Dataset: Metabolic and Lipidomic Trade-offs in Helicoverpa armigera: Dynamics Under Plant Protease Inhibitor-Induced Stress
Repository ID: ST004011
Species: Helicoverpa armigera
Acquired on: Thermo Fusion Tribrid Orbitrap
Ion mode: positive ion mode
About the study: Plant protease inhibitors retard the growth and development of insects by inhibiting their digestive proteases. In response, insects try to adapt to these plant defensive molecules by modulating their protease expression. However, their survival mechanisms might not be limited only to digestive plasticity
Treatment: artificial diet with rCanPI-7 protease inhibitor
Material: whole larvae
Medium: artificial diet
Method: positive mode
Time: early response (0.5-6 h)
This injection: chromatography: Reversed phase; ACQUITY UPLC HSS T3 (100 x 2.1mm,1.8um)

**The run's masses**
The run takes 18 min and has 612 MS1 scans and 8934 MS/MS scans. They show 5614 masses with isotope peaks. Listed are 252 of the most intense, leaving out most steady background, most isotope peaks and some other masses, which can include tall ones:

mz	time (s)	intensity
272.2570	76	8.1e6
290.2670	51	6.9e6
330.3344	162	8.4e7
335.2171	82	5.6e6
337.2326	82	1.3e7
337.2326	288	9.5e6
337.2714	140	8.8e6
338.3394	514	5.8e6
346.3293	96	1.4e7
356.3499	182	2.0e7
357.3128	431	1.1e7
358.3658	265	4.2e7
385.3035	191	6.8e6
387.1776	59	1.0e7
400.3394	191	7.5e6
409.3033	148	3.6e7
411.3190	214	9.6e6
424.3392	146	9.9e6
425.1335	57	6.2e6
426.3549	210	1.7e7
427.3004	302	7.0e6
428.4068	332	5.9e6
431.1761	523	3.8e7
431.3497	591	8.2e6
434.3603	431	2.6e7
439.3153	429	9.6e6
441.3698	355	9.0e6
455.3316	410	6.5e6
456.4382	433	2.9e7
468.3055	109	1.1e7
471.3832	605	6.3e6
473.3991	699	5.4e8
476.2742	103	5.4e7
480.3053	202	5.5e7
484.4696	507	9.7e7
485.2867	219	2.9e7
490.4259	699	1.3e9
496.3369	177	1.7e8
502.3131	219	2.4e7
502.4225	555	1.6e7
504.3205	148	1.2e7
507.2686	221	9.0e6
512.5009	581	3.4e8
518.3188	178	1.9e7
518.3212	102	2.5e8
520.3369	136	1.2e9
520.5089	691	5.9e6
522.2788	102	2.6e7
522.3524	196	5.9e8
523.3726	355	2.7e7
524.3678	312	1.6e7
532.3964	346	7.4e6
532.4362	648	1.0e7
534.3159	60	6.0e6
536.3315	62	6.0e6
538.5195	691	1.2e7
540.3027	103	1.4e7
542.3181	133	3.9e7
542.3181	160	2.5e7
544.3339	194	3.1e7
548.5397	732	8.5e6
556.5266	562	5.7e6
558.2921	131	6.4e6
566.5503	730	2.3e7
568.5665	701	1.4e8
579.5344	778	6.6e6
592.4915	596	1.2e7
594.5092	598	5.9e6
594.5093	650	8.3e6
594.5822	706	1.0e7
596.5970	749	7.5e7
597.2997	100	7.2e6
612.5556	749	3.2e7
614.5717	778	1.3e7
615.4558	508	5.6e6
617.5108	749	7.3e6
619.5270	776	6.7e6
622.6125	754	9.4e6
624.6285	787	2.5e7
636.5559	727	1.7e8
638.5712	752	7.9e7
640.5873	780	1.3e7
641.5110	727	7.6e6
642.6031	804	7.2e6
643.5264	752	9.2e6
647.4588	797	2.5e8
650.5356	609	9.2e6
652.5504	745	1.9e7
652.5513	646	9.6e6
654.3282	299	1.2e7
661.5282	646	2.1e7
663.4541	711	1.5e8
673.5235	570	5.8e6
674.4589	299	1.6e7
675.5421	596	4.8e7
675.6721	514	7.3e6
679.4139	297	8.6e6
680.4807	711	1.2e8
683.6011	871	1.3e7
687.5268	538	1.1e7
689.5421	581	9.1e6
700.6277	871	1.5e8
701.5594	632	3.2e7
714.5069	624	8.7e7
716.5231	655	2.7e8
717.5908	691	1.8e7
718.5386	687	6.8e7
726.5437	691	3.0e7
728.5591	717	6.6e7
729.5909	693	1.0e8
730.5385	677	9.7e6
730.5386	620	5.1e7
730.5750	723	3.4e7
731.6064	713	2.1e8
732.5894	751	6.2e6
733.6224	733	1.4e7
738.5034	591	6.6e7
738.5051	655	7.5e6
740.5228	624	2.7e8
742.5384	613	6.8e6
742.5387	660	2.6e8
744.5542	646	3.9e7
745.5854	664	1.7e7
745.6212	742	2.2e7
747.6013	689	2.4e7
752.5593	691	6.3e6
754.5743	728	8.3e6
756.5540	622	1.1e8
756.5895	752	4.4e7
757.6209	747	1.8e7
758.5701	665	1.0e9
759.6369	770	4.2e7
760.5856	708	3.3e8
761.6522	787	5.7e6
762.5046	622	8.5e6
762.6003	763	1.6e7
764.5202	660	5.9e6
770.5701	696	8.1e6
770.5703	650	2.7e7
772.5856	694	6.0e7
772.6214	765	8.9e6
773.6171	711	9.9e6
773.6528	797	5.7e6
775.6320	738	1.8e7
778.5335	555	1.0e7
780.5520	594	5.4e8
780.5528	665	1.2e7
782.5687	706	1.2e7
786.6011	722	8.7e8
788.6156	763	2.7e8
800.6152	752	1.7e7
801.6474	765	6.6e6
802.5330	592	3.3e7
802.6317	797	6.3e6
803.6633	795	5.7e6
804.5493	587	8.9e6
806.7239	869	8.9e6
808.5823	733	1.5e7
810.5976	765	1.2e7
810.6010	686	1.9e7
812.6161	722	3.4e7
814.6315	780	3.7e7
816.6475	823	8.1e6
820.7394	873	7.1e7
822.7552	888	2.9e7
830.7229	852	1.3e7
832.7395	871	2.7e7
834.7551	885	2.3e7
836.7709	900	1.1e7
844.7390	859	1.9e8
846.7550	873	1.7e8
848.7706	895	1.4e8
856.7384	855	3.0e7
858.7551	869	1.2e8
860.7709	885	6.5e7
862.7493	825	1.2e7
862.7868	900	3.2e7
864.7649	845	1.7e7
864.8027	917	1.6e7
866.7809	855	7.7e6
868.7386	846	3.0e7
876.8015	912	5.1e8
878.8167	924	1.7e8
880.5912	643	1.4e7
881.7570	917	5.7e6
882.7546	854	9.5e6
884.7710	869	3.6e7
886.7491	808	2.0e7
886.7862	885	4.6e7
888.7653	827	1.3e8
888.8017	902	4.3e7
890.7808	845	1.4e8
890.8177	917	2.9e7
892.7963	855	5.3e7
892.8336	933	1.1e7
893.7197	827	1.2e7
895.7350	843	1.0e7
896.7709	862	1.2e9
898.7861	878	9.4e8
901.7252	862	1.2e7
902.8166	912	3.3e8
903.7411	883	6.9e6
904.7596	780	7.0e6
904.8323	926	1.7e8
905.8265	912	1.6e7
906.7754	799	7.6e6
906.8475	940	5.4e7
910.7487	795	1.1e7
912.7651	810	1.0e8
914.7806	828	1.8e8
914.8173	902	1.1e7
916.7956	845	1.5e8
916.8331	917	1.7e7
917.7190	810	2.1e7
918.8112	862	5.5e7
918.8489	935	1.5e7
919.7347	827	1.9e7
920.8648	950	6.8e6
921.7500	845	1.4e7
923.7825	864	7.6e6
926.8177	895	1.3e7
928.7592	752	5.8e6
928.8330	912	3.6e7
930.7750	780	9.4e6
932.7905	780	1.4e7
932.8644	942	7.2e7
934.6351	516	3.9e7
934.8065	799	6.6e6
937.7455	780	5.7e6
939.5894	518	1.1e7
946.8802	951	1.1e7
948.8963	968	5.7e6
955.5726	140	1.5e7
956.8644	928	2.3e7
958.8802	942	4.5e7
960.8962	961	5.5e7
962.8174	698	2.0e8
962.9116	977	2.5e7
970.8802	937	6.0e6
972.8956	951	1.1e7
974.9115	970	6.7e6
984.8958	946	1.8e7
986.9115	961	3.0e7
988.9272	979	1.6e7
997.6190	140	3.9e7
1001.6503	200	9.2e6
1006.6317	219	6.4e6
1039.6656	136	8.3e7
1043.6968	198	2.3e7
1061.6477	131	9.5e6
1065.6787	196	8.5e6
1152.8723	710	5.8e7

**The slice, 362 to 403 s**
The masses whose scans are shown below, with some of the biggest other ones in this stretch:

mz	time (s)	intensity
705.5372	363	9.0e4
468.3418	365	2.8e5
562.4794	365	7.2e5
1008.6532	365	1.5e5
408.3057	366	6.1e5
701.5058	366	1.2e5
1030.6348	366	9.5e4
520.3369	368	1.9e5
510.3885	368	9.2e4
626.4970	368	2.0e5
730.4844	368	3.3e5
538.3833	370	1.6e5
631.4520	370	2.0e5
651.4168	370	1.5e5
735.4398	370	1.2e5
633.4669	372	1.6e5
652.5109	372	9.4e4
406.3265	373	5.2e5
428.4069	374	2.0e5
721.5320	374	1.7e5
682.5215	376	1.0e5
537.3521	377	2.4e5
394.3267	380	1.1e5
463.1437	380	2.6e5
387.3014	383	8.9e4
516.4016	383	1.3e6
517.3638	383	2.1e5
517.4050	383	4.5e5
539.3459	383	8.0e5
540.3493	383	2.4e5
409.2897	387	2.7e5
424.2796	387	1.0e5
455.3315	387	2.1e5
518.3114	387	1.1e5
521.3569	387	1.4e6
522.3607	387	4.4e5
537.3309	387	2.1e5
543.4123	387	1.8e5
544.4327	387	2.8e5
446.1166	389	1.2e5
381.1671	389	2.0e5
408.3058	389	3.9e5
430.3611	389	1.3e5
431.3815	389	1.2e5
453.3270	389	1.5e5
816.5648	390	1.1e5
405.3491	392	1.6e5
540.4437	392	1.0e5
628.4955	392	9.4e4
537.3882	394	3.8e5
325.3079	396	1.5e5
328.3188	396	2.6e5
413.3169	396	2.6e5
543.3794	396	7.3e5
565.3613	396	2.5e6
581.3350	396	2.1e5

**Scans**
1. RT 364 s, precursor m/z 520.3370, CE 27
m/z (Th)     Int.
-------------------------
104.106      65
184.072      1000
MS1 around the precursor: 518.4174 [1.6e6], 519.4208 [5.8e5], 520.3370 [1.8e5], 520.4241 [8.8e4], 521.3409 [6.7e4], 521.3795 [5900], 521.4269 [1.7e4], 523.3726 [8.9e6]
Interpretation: Assigned product ions: 184.072 C5H15NO4P+, 104.106 C5H14NO+. lysophosphatidylcholine; LPC 18:2; C26H50NO7P; [M+H]+. The chain is known only by its carbons and double bonds.

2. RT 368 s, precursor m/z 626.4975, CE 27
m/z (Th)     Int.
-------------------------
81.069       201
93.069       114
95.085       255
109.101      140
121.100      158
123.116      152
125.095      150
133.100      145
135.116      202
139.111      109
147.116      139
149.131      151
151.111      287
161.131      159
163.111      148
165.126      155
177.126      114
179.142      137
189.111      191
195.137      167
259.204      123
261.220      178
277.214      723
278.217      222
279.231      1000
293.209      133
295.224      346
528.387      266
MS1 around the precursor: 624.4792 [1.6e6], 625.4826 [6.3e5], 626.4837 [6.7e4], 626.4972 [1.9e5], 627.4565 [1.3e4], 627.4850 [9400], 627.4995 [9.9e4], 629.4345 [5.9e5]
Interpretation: Fragment formulas: 528.387 C29H54NO7+, 295.224 C18H31O3+, 279.231 C18H31O2+, 277.214 C18H29O2+, 151.111 C10H15O+, 95.085 C7H11+. Best ion formula, uncertain: C36H68NO7+.

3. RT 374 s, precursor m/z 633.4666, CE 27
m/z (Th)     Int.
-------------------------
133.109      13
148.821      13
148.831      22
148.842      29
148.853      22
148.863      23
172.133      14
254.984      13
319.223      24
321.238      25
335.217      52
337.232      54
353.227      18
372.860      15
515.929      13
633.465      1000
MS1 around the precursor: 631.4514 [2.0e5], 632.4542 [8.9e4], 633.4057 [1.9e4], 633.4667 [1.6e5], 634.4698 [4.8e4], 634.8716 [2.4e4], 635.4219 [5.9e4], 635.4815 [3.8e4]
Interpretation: Best ion formula, uncertain: C36H66NaO7+. A better scan would help confirm this.

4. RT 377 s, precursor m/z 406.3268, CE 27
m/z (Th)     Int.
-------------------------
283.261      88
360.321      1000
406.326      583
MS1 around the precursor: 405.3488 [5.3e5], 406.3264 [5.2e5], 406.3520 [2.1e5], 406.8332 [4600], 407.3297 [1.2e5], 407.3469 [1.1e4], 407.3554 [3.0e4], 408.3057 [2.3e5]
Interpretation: Losses from the precursor: CH2O2 to 360.321. Best ion formula, uncertain: C23H45NNaO3+. A better scan would help confirm this.
Structure candidates for C23H45NO3 [M+Na]+, most likely first:
  Serinolamide A, CCCCCCCCCCCCCC=CCCC(=O)N(C)C(CO)COC (25%)
  something else (75%)

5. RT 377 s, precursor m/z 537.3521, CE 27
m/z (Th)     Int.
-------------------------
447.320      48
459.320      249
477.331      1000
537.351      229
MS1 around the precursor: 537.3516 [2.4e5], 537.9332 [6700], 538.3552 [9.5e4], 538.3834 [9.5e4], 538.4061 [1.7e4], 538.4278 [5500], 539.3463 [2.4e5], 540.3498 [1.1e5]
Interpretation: Losses from the precursor: C2H4O2 to 477.331. Best ion formula, uncertain: C32H50NaO5+.
Structure candidates for C32H50O5 [M+Na]+, most likely first:
  Alisol B 23-acetate, CC(=O)OC(CC(C)C1=C2CC(O)C3C4(C)CCC(=O)C(C)(C)C4CCC3(C)C2(C)CC1)C1OC1(C)C (37%)
  Integracide B, C=C(CCC(C)C1CC=C2C3=C(C(O)C(OC(C)=O)C21C)C1(C)CC(O)C(O)C(C)(C)C1CC3)C(C)C (9%)
  something else (54%)

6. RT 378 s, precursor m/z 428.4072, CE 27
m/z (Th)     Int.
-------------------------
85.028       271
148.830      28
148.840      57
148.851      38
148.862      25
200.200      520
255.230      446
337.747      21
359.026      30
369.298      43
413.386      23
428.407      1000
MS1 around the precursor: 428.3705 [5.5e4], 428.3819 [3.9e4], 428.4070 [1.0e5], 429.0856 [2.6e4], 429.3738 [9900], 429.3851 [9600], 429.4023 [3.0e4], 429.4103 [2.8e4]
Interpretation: Peaks explained: 255.230 C16H31O2+, 200.200 C12H26NO+, 85.028 C4H5O2+. Best ion formula, uncertain: C26H54NO3+.

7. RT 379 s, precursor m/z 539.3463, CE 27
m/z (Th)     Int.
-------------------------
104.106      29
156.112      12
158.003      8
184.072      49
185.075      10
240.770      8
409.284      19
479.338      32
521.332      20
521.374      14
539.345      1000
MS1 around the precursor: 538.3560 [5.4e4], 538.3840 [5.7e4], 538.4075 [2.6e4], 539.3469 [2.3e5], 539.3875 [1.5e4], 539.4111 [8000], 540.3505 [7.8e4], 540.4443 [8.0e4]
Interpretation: Losses from the precursor: H2O to 521.332. Small ions: 104.106 C5H14NO+. Possible markers: 104.106 (choline). Formula: undetermined. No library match.

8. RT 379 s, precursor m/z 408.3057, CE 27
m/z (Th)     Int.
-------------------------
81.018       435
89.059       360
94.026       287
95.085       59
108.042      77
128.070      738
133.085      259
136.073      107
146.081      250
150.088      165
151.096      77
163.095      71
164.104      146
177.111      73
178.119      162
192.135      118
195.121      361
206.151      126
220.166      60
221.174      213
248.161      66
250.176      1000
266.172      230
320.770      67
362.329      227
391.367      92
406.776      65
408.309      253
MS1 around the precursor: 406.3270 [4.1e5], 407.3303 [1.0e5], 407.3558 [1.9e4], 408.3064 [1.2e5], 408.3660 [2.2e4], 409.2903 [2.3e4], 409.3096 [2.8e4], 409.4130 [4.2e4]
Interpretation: Small ions: 146.081 C6H12NO3+, 95.085 C7H11+, 89.059 C4H9O2+. Possible markers: 89.059 (polyethylene glycol unit). Formula: undetermined. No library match.

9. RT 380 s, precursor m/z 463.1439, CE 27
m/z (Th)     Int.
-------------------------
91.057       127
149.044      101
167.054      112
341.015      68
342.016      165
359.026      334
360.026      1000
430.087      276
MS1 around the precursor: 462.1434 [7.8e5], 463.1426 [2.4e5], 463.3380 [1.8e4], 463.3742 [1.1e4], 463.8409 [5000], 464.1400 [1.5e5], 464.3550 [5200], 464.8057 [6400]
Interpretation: Reads as siloxane background ion. A better scan would help confirm this.

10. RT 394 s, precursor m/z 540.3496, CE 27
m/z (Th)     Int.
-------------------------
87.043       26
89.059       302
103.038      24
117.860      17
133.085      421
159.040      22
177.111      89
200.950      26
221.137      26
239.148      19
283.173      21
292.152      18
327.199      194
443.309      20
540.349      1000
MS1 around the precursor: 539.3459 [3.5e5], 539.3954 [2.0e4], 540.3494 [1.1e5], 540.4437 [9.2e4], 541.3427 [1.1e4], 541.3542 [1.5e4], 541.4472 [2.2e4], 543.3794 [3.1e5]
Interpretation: Ranked ion formulas (unconfirmed): C24H50N3O10+, score 0.61. The first would be C24H49N3O10 as [M+H]+. If C24H50N3O10+: fragment formulas: 133.085 C6H13O3+, 89.059 C4H9O2+. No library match. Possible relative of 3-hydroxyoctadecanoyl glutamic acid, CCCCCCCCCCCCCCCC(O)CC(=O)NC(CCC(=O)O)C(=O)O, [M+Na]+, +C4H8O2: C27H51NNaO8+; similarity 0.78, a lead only. The spectrum may be mixed.

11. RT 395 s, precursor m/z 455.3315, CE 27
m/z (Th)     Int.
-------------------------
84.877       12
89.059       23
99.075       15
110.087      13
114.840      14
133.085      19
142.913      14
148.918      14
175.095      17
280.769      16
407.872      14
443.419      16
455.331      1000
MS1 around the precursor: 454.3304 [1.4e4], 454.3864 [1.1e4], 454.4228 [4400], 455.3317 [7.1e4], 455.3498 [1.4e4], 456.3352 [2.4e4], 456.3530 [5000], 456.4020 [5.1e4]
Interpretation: Best ion formula, uncertain: C24H48NaO6+. This ion alone may not settle the call.

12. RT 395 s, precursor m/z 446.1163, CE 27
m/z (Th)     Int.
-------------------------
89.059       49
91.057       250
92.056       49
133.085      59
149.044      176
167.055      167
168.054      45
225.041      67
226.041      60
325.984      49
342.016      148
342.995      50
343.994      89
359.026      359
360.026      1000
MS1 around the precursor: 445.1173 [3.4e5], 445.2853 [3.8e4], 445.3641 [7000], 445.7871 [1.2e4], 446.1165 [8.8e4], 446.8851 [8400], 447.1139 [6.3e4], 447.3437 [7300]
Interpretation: Formula: undetermined. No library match. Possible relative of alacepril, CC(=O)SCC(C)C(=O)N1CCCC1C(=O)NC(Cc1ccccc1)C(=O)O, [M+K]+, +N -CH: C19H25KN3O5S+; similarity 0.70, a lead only.

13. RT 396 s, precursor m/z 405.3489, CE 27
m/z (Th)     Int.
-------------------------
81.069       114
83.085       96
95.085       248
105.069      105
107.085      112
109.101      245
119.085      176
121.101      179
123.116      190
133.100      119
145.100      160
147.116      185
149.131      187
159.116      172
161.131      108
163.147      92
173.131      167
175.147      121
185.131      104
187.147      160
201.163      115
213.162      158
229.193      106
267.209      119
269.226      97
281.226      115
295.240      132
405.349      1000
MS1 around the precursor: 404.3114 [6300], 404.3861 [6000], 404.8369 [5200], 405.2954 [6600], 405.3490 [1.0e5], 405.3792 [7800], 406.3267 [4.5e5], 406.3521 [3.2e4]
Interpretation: Ion formula C30H45+; adduct and structure open. A better scan would help confirm this.
Structure candidates for C30H48O2 [M+H-2H2O]+, most likely first:
  Ganodermadiol, CC(=CCCC(C)C1CCC2(C)C3=CCC4C(C)(CCC(O)C4(C)C)C3=CCC12C)CO (10%)
  something else (90%)

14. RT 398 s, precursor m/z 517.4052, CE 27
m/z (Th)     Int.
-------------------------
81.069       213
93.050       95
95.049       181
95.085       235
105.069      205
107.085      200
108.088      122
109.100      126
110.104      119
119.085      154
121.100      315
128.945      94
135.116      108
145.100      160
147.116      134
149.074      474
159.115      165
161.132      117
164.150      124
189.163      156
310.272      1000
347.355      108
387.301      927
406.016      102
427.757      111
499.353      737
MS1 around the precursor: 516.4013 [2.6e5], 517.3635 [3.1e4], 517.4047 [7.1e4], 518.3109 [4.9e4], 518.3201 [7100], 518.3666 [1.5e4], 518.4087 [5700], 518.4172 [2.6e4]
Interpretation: Small ions: 121.100 C9H13+, 107.085 C8H11+, 105.069 C8H9+, 95.085 C7H11+, 81.069 C6H9+. Formula: undetermined. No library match.

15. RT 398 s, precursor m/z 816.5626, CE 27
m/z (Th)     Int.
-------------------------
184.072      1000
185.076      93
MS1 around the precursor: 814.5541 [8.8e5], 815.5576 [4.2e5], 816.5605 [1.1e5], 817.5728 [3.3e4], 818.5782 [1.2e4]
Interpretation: Best ion formula, uncertain: C44H81NO10P+. What was isolated is the M+2 isotope of that ion.

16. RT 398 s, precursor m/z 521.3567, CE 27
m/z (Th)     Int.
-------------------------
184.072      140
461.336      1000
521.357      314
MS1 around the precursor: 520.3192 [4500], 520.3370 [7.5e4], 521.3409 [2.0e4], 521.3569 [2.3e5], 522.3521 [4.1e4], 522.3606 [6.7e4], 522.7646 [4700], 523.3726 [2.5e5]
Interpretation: Losses from the precursor: C2H4O2 to 461.336. Best ion formula, uncertain: C32H50NaO4+.

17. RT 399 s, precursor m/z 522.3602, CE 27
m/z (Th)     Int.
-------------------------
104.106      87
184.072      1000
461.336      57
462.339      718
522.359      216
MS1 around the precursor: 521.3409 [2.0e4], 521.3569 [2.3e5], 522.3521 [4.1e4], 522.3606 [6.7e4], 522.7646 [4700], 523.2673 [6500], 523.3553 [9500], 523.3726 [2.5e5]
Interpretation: Losses from the precursor: C2H4O2 to 462.339. Small ions: 104.106 C5H14NO+. Formula: undetermined. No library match.

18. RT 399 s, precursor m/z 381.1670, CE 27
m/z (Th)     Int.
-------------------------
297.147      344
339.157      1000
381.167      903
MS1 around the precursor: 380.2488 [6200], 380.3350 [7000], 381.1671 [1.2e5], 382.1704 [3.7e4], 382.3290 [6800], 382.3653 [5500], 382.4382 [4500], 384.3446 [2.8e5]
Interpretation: Losses from the precursor: C2H2O to 339.157. Best ion formula, uncertain: C23H25O5+. A better scan would help confirm this.

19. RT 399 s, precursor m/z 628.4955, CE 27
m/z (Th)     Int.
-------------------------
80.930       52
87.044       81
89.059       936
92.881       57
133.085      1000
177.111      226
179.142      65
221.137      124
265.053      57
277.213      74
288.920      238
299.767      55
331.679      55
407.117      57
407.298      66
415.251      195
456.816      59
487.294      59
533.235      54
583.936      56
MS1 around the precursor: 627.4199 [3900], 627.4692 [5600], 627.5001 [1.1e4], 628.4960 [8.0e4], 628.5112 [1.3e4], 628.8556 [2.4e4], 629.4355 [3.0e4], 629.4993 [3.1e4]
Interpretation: Peaks explained: 415.251 C18H39O10+, 177.111 C8H17O4+, 133.085 C6H13O3+, 89.059 C4H9O2+. Tentatively CCCCCCCCCCCCCCOCCOCCOCCOCCOCCOCCOCCOCCOCCO or a related isomer (C32H66O10, [M+NH4]+).

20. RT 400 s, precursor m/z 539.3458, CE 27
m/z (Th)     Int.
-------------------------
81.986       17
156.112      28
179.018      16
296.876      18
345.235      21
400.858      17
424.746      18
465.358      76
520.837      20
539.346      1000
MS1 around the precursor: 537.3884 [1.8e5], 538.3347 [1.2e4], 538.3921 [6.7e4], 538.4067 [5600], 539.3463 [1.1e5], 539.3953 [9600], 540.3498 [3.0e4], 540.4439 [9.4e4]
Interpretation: Best ion formula, uncertain: C32H52KO4+. This ion alone may not settle the call.

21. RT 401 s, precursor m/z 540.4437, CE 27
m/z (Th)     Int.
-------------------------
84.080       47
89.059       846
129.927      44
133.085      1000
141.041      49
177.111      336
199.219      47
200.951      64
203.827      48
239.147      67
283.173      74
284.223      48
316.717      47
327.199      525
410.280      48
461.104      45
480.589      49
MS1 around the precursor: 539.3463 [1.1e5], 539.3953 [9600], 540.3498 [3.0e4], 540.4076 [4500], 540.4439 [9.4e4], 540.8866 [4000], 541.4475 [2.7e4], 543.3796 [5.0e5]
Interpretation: Tentatively CCCCCCCCCCCCCCOCCOCCOCCOCCOCCOCCOCCO or a related isomer (C28H58O8, [M+NH4]+). Class: Organooxygen compounds.

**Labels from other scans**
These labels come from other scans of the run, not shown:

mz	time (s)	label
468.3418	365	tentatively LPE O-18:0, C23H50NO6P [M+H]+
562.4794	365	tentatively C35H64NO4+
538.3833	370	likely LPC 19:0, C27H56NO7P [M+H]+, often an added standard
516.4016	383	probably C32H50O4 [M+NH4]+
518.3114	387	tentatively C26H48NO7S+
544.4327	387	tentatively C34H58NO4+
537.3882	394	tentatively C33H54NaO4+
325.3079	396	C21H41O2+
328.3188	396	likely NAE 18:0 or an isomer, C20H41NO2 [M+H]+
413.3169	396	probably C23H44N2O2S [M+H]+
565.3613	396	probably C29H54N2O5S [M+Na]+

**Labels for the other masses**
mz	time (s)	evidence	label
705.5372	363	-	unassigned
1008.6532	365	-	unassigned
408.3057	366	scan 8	unassigned
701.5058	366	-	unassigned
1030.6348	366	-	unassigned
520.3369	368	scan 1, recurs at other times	LPC 18:2, C26H50NO7P [M+H]+ (perhaps background, or a peak's tail)
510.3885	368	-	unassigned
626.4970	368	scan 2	tentatively C36H68NO7+
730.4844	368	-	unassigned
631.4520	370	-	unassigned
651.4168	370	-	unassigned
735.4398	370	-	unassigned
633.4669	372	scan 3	tentatively C36H66NaO7+
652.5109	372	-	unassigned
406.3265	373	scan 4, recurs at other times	tentatively C23H45NNaO3+ (perhaps background, or a peak's tail)
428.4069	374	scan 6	tentatively C26H54NO3+
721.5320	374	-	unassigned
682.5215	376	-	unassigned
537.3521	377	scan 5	tentatively C32H50NaO5+
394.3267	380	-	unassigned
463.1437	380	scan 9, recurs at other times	probably a siloxane background ion (perhaps background, or a peak's tail)
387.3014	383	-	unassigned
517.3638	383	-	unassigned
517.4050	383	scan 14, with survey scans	probably an isotope peak of 516.4016
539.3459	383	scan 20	tentatively C32H52KO4+
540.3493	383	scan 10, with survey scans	probably an isotope peak of 539.3459
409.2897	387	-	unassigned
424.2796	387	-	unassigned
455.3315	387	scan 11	tentatively C24H48NaO6+
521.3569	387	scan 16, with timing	probably [M+Na]+ of the molecule that gives 516.4016 (C32H50O4)
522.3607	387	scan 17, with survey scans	probably an isotope peak of 521.3569
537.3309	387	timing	probably [M+K]+ of the molecule that gives 516.4016 (C32H50O4)
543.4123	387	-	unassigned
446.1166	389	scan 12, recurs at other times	unassigned (perhaps background, or a peak's tail)
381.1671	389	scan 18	tentatively C23H25O5+
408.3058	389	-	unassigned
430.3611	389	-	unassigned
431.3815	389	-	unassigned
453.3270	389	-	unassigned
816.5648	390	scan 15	perhaps an isotope peak of C44H81NO10P+
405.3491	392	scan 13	probably C30H45+
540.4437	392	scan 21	tentatively CCCCCCCCCCCCCCOCCOCCOCCOCCOCCOCCOCCO or an isomer, C28H58O8 [M+NH4]+, usually a lab contaminant
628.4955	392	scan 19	tentatively CCCCCCCCCCCCCCOCCOCCOCCOCCOCCOCCOCCOCCOCCO or an isomer, C32H66O10 [M+NH4]+, usually a lab contaminant
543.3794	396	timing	probably [M+H]+ of the molecule that gives 565.3613 (C29H54N2O5S)
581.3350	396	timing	probably [M+K]+ of the molecule that gives 565.3613 (C29H54N2O5S)

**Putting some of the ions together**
- At 383 s, 3 masses probably come from one molecule, C32H50O4: 516.4016 [M+NH4]+, 521.3569 [M+Na]+ and 537.3309 [M+K]+.
- At 396 s, 3 masses probably come from one molecule, C29H54N2O5S: 565.3613 [M+Na]+, 543.3794 [M+H]+ and 581.3350 [M+K]+.